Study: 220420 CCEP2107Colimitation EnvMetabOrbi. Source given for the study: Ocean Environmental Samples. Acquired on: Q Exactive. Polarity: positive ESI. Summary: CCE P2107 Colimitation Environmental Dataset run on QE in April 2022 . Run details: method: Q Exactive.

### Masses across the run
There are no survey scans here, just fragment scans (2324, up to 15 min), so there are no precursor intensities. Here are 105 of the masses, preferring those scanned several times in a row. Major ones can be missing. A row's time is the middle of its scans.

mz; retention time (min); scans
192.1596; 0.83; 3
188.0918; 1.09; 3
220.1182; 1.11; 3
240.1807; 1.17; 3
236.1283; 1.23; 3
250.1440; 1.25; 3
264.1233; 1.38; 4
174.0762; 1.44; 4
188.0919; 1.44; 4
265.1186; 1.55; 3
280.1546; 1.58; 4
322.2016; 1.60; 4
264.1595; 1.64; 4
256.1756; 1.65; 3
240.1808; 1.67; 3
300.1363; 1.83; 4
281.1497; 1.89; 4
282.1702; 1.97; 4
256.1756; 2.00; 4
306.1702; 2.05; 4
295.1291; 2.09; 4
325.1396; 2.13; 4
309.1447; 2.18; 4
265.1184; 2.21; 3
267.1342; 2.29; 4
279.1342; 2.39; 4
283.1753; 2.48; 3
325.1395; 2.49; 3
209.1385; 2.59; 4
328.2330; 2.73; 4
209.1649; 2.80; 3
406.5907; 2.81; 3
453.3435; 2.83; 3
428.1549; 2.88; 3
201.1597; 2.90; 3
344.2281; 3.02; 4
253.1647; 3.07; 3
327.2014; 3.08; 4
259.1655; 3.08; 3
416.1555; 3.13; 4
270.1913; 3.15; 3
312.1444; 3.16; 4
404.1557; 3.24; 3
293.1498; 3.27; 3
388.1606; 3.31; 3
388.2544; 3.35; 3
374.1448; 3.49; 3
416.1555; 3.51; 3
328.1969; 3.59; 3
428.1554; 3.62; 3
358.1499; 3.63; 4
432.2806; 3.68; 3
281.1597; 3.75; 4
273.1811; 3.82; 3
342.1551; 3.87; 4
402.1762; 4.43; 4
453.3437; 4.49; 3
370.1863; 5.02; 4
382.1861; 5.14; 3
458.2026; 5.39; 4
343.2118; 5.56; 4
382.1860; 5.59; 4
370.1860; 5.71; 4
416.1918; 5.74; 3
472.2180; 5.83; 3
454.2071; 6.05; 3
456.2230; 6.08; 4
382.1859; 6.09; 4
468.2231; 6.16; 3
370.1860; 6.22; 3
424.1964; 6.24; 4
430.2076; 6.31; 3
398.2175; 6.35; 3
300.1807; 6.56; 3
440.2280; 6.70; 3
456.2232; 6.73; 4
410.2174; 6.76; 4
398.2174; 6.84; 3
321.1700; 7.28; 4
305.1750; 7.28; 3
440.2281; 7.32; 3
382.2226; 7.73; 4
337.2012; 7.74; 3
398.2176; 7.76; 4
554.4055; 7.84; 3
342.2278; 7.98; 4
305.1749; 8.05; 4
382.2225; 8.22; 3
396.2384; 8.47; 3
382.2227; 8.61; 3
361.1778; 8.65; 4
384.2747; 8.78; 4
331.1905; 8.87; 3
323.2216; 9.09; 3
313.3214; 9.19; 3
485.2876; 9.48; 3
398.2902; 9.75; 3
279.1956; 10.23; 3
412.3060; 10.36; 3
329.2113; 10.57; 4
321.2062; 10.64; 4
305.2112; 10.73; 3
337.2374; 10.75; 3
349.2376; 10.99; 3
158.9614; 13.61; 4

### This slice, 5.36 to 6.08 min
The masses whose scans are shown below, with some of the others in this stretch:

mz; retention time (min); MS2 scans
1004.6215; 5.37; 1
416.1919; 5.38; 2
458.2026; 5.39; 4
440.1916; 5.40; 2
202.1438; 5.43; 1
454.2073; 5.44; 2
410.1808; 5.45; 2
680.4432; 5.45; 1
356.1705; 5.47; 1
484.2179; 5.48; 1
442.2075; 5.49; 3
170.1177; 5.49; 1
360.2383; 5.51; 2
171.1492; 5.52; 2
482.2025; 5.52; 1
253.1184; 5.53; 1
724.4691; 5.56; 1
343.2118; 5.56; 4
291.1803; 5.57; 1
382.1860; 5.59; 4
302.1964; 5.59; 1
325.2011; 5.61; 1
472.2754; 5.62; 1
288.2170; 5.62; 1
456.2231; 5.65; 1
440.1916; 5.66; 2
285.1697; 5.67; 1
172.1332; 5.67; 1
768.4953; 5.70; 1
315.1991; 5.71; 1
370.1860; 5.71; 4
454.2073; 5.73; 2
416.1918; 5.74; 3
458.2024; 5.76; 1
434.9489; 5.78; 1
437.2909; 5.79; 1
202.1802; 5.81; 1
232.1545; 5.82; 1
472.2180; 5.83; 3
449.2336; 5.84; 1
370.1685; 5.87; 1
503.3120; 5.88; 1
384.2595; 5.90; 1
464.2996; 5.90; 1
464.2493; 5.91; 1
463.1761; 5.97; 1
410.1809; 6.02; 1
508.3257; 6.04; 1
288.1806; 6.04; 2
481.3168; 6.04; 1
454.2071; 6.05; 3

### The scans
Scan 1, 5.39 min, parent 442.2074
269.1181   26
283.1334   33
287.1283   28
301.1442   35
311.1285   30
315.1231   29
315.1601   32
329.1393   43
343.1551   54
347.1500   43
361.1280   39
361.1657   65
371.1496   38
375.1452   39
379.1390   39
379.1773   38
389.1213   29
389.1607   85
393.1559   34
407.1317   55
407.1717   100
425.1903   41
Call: Likely formula C21H28O9 ([M+NH4]+, ion C21H32NO9+). Confidence 0.97.
Peak assignments:
  283.1334 = C18H19O3+
  301.1442 = C18H21O4+
  311.1285 = C19H19O4+
  315.1231 = C18H19O5+
  315.1601 = C19H23O4+
  329.1393 = C19H21O5+
  343.1551 = C20H23O5+
  347.1500 = C19H23O6+
  361.1280 = C19H21O7+
  361.1657 = C20H25O6+
  371.1496 = C21H23O6+
  375.1452 = C20H23O7+
  379.1390 = C19H23O8+
  389.1607 = C21H25O7+
  393.1559 = C20H25O8+

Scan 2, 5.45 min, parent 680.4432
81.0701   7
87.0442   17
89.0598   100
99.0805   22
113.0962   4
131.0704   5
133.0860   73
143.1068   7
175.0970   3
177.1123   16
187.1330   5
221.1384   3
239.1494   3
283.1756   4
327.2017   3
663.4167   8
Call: [M+NH4]+ of C30H62O15; a weak lead is OCCOCCOCCOCCOCCOCCOCCCCOCCOCCOCCOCCOCCOCCOCCO or something close to it. Confidence 0.52. Class: Organooxygen compounds.
Peak assignments:
  81.0701 = C6H9+
  87.0442 = C4H7O2+
  89.0598 = C4H9O2+
  99.0805 = C6H11O+
  131.0704 = C6H11O3+
  143.1068 = C8H15O2+
  177.1123 = C8H17O4+
  187.1330 = C10H19O3+
  283.1756 = C12H27O7+
  663.4167 = C30H63O15+

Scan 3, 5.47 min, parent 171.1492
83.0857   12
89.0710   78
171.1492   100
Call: Likely formula C9H18N2O ([M+H]+, ion C9H19N2O+). Confidence 0.93.
Candidates for C9H18N2O [M+H]+, with the chance of each:
  2-amino-N-cyclohexylpropanamide, CC(N)C(=O)NC1CCCCC1 8%
  2-(methylamino)-N-(1-methylcyclopentyl)acetamide, CNCC(=O)NC1(C)CCCC1 4%
  1-Cyclohexyl-3-ethylurea, CCNC(=O)NC1CCCCC1 4%
  other 84%
Peak assignments:
  83.0857 = C6H11+
  89.0710 = C3H9N2O+
  171.1492 = C9H19N2O+ precursor

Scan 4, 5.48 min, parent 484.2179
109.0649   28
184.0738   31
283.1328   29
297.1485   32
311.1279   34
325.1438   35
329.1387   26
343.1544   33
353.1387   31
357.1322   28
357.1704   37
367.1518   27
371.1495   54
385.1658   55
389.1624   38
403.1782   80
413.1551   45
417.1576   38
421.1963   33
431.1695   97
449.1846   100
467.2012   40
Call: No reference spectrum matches. No confident formula. By mass alone: 109.0649 C7H9O+.

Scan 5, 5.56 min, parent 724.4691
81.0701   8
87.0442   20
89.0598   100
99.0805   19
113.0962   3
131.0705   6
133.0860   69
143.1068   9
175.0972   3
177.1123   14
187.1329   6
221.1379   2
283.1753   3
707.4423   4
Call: Tentative composition C32H70NO16+. Confidence 0.59.
Candidates for C32H66O16 [M+NH4]+, with the chance of each:
  OCCOCCOCCOCCOCCOCCOCCOCCCCOCCOCCOCCOCCOCCOCCOCCO (in silico) 11%
  CCOCCOCCOCCOCCOCCOCCOCCOCCOCCOCCOCCOCCOCCOCCOCCO 4%
  other 85%
Peak assignments:
  81.0701 = C6H9+
  87.0442 = C4H7O2+
  89.0598 = C4H9O2+
  99.0805 = C6H11O+
  131.0705 = C6H11O3+
  143.1068 = C8H15O2+
  177.1123 = C8H17O4+
  187.1329 = C10H19O3+
  707.4423 = C32H67O16+

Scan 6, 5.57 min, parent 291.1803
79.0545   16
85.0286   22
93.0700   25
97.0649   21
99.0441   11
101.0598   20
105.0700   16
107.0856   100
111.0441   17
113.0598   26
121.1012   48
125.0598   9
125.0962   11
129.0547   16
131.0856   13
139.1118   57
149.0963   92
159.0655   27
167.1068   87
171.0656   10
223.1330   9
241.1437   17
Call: Likely formula C14H26O6 ([M+H]+, ion C14H27O6+). Confidence 0.88.
Peak assignments:
  79.0545 = C6H7+
  85.0286 = C4H5O2+
  93.0700 = C7H9+
  97.0649 = C6H9O+
  99.0441 = C5H7O2+
  101.0598 = C5H9O2+
  105.0700 = C8H9+
  107.0856 = C8H11+
  111.0441 = C6H7O2+
  113.0598 = C6H9O2+
  121.1012 = C9H13+
  125.0598 = C7H9O2+
  125.0962 = C8H13O+
  129.0547 = C6H9O3+
  131.0856 = C10H11+
  139.1118 = C9H15O+
  149.0963 = C10H13O+
  159.0655 = C7H11O4+
  223.1330 = C13H19O3+
  241.1437 = C13H21O4+

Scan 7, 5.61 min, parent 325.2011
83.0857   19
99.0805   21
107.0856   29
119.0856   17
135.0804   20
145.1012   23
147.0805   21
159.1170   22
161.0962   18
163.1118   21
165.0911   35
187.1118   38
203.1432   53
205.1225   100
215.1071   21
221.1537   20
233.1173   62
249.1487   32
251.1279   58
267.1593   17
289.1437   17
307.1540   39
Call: Likely formula C18H28O5 ([M+H]+, ion C18H29O5+). Confidence 0.85.
Peak assignments:
  83.0857 = C6H11+
  99.0805 = C6H11O+
  107.0856 = C8H11+
  119.0856 = C9H11+
  135.0804 = C9H11O+
  145.1012 = C11H13+
  147.0805 = C10H11O+
  159.1170 = C12H15+
  161.0962 = C11H13O+
  163.1118 = C11H15O+
  165.0911 = C10H13O2+
  203.1432 = C14H19O+
  205.1225 = C13H17O2+
  221.1537 = C14H21O2+
  249.1487 = C15H21O3+
  251.1279 = C14H19O4+
  267.1593 = C15H23O4+

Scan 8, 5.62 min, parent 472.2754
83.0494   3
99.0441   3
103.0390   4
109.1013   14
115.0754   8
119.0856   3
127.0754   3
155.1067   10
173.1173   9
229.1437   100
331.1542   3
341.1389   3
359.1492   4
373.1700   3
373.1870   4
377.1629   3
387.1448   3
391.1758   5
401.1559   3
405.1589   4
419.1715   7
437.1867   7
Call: Tentative composition C20H42NO11+. Confidence 0.67.
Peak assignments:
  109.1013 = C8H13+
  115.0754 = C6H11O2+
  155.1067 = C9H15O2+
  173.1173 = C9H17O3+
  229.1437 = C12H21O4+

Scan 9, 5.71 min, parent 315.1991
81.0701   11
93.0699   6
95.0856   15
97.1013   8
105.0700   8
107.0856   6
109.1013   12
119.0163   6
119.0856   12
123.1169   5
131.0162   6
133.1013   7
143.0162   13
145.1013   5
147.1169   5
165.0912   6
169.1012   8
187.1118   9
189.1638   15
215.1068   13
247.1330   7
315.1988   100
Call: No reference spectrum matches. Tentative formulas, best first: C17H31O3S+, score 0.31. By mass alone: 123.1169 C9H15+, 109.1013 C8H13+, 107.0856 C8H11+, 105.0700 C8H9+, 97.1013 C7H13+, 95.0856 C7H11+, 93.0699 C7H9+, 81.0701 C6H9+.

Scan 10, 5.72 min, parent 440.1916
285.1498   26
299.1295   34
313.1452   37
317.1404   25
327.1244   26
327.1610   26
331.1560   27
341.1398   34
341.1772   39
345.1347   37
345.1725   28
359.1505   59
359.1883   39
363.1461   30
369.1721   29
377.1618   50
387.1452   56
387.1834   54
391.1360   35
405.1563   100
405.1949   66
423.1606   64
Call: Composition C21H30NO9+; not identified further. This scan alone may not settle the call.

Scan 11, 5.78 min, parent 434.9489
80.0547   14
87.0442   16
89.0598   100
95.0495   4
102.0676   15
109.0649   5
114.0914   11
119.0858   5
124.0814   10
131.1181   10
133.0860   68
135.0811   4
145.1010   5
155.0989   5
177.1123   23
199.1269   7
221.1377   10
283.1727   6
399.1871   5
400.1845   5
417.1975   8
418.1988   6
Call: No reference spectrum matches. No confident formula. By mass alone: 145.1010 C11H13+, 131.1181 C6H15N2O+, 119.0858 C9H11+, 114.0914 C6H12NO+, 89.0598 C4H9O2+, 87.0442 C4H7O2+. Possible markers: 89.0598 (polyethylene glycol unit).

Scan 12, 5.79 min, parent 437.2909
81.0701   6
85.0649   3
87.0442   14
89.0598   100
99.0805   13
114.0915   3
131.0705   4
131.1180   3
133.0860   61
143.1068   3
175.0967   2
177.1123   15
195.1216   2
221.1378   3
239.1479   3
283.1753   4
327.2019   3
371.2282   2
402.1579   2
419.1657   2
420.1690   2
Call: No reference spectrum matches. Tentative formulas, best first: C25H41O6+, score 0.10. By mass alone: 99.0805 C6H11O+, 89.0598 C4H9O2+, 87.0442 C4H7O2+, 81.0701 C6H9+. Possible markers: 89.0598 (polyethylene glycol unit).

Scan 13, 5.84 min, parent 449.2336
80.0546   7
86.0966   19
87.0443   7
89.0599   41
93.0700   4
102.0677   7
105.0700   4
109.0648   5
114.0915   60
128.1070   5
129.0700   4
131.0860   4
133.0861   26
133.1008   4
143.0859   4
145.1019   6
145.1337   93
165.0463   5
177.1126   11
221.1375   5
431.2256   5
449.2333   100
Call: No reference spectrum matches. No confident formula. By mass alone: 145.1337 C7H17N2O+, 128.1070 C7H14NO+, 114.0915 C6H12NO+, 109.0648 C7H9O+, 89.0599 C4H9O2+, 87.0443 C4H7O2+, 86.0966 C5H12N+. Possible markers: 89.0599 (polyethylene glycol unit), 86.0966 (leucine or isoleucine immonium).

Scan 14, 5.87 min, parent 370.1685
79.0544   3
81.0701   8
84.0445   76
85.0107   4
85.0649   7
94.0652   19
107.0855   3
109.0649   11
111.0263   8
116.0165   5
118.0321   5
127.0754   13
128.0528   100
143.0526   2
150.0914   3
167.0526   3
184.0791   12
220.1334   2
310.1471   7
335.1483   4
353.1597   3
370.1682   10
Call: Likely formula C18H27NO5S ([M+H]+, ion C18H28NO5S+). Confidence 0.83.
Peak assignments:
  81.0701 = C6H9+
  84.0445 = C4H6NO+
  85.0107 = C4H5S+
  85.0649 = C5H9O+
  94.0652 = C6H8N+
  109.0649 = C7H9O+
  111.0263 = C6H7S+
  116.0165 = C4H6NOS+
  118.0321 = C4H8NOS+
  127.0754 = C7H11O2+
  128.0528 = C6H10NS+
  184.0791 = C9H14NOS+
  310.1471 = C16H24NO3S+
  370.1682 = C18H28NO5S+ precursor

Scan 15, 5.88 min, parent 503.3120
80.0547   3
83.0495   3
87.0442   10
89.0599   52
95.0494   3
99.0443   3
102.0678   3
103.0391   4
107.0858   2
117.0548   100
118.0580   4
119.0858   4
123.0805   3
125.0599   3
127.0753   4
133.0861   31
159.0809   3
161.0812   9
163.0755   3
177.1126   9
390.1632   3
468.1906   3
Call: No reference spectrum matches. No confident formula. By mass alone: 161.0812 C7H13O4+, 117.0548 C5H9O3+, 89.0599 C4H9O2+, 87.0442 C4H7O2+. Possible markers: 89.0599 (polyethylene glycol unit).

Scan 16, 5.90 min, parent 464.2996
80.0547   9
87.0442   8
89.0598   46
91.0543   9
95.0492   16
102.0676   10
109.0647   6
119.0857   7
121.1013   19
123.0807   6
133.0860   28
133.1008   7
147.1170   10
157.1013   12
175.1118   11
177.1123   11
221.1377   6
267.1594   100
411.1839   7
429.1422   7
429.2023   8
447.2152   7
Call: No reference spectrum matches. Tentative formulas, best first: C26H42NO6+, score 0.18. By mass alone: 157.1013 C12H13+, 147.1170 C11H15+, 123.0807 C8H11O+, 121.1013 C9H13+, 119.0857 C9H11+, 109.0647 C7H9O+, 95.0492 C6H7O+, 91.0543 C7H7+, 89.0598 C4H9O2+, 87.0442 C4H7O2+. Possible markers: 89.0598 (polyethylene glycol unit).

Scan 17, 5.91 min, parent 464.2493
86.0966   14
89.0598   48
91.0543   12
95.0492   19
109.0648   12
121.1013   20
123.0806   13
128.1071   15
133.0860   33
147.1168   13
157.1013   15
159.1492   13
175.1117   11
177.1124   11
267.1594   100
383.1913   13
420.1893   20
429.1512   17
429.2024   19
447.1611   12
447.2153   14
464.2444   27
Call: Likely formula C21H34O10 ([M+NH4]+, ion C21H38NO10+). Confidence 0.82.
Peak assignments:
  89.0598 = C4H9O2+
  91.0543 = C7H7+
  95.0492 = C6H7O+
  109.0648 = C7H9O+
  121.1013 = C9H13+
  123.0806 = C8H11O+
  147.1168 = C11H15+
  157.1013 = C12H13+
  175.1117 = C12H15O+
  177.1124 = C8H17O4+
  267.1594 = C15H23O4+
  383.1913 = C16H31O10+
  464.2444 = C21H38NO10+ precursor

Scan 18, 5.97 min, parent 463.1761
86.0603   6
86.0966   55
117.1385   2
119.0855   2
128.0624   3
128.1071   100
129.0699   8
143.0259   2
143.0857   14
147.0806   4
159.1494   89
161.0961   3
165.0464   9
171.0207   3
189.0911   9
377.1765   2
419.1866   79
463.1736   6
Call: Tentative composition C21H33Cl2N2O5+. Confidence 0.72.
Peak assignments:
  86.0603 = C4H8NO+
  86.0966 = C5H12N+
  128.1071 = C7H14NO+
  129.0699 = C10H9+
  143.0857 = C11H11+
  159.1494 = C8H19N2O+
  165.0464 = C10H10Cl+
  189.0911 = C12H13O2+
  419.1866 = C20H33Cl2N2O3+
  463.1736 = C21H33Cl2N2O5+ precursor

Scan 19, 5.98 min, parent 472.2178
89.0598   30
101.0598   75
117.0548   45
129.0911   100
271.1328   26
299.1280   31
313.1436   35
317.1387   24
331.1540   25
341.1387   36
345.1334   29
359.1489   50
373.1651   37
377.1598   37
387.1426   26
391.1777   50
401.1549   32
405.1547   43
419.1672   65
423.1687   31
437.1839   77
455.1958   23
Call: Likely formula C22H30O10 ([M+NH4]+, ion C22H34NO10+). Confidence 0.88.
Peak assignments:
  89.0598 = C4H9O2+
  101.0598 = C5H9O2+
  117.0548 = C5H9O3+
  129.0911 = C7H13O2+
  313.1436 = C19H21O4+
  331.1540 = C19H23O5+
  341.1387 = C20H21O5+
  345.1334 = C19H21O6+
  359.1489 = C20H23O6+
  373.1651 = C21H25O6+
  377.1598 = C20H25O7+
  405.1547 = C21H25O8+

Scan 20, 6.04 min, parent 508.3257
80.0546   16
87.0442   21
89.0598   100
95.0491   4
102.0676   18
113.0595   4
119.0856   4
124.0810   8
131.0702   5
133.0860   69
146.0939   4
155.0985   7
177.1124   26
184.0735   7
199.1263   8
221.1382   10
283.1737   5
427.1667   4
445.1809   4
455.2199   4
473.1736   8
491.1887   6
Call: Tentative composition C28H46NO7+. This scan alone may not settle the call. Confidence 0.60.
Peak assignments:
  87.0442 = C4H7O2+
  113.0595 = C6H9O2+
  119.0856 = C9H11+
  131.0702 = C6H11O3+

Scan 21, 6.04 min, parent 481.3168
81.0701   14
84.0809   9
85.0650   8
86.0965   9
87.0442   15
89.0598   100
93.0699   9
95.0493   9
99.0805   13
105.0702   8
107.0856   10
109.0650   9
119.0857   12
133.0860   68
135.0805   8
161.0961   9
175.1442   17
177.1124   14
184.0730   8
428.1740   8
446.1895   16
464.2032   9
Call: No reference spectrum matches. Tentative formulas, best first: C27H45O7+, score 0.31. By mass alone: 135.0805 C9H11O+, 119.0857 C9H11+, 109.0650 C7H9O+, 107.0856 C8H11+, 105.0702 C8H9+, 99.0805 C6H11O+, 95.0493 C6H7O+, 93.0699 C7H9+, 89.0598 C4H9O2+, 87.0442 C4H7O2+, 86.0965 C5H12N+, 85.0650 C5H9O+, 84.0809 C5H10N+, 81.0701 C6H9+. Possible markers: 89.0598 (polyethylene glycol unit).

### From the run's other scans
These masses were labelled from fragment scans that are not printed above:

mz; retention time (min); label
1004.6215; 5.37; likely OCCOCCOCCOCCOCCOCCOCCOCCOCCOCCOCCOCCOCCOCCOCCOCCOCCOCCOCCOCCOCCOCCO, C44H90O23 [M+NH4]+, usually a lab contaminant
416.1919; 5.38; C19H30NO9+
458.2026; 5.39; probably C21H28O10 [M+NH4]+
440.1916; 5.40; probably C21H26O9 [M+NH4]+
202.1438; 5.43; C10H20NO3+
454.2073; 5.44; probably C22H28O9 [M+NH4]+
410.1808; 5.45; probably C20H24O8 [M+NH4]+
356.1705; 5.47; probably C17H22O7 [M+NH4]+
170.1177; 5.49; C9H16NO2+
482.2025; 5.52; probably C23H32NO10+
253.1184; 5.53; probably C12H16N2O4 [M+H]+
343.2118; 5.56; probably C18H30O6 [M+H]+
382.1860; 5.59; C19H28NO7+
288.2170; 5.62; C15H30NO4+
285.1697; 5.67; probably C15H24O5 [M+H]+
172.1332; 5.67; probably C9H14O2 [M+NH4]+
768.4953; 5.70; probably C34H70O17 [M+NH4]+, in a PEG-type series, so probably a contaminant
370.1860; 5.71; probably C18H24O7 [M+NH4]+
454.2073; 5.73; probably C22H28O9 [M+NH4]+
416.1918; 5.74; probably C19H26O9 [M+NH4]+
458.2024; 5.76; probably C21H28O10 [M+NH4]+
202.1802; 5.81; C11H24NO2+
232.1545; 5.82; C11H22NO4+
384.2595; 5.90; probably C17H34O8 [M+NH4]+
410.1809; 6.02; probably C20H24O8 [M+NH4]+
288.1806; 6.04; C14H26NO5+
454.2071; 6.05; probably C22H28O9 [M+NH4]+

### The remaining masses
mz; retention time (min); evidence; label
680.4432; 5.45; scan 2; tentatively OCCOCCOCCOCCOCCOCCOCCCCOCCOCCOCCOCCOCCOCCOCCO or an isomer, C30H62O15 [M+NH4]+, usually a lab contaminant
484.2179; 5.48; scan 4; not assigned
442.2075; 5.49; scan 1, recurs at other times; probably C21H28O9 [M+NH4]+ (perhaps background, or a peak's tail)
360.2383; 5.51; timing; probably [M+NH4]+ of the molecule that gives 343.2118 (C18H30O6)
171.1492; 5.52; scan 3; probably C9H18N2O [M+H]+
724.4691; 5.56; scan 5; tentatively C32H70NO16+, in a PEG-type series, so probably a contaminant
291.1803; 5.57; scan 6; probably C14H26O6 [M+H]+
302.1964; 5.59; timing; probably [M+NH4]+ of the molecule that gives 285.1697 (C15H24O5)
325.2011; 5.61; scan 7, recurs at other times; probably C18H28O5 [M+H]+ (perhaps background, or a peak's tail)
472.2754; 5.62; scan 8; tentatively C20H42NO11+
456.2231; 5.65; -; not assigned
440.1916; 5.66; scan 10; probably C21H30NO9+
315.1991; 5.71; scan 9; not assigned
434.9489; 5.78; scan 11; not assigned
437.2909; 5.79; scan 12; not assigned
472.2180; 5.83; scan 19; probably C22H30O10 [M+NH4]+
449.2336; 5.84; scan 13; not assigned
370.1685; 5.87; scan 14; probably C18H27NO5S [M+H]+
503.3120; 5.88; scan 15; not assigned
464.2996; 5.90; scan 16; not assigned
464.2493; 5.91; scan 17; probably C21H34O10 [M+NH4]+
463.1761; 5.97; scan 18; tentatively C21H33Cl2N2O5+
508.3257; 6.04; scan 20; tentatively C28H46NO7+
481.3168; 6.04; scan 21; not assigned

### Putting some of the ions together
- At 5.56 min, 2 masses probably come from one molecule, C18H30O6: 343.2118 [M+H]+ and 360.2383 [M+NH4]+.
- At 5.67 min, 2 masses probably come from one molecule, C15H24O5: 285.1697 [M+H]+ and 302.1964 [M+NH4]+.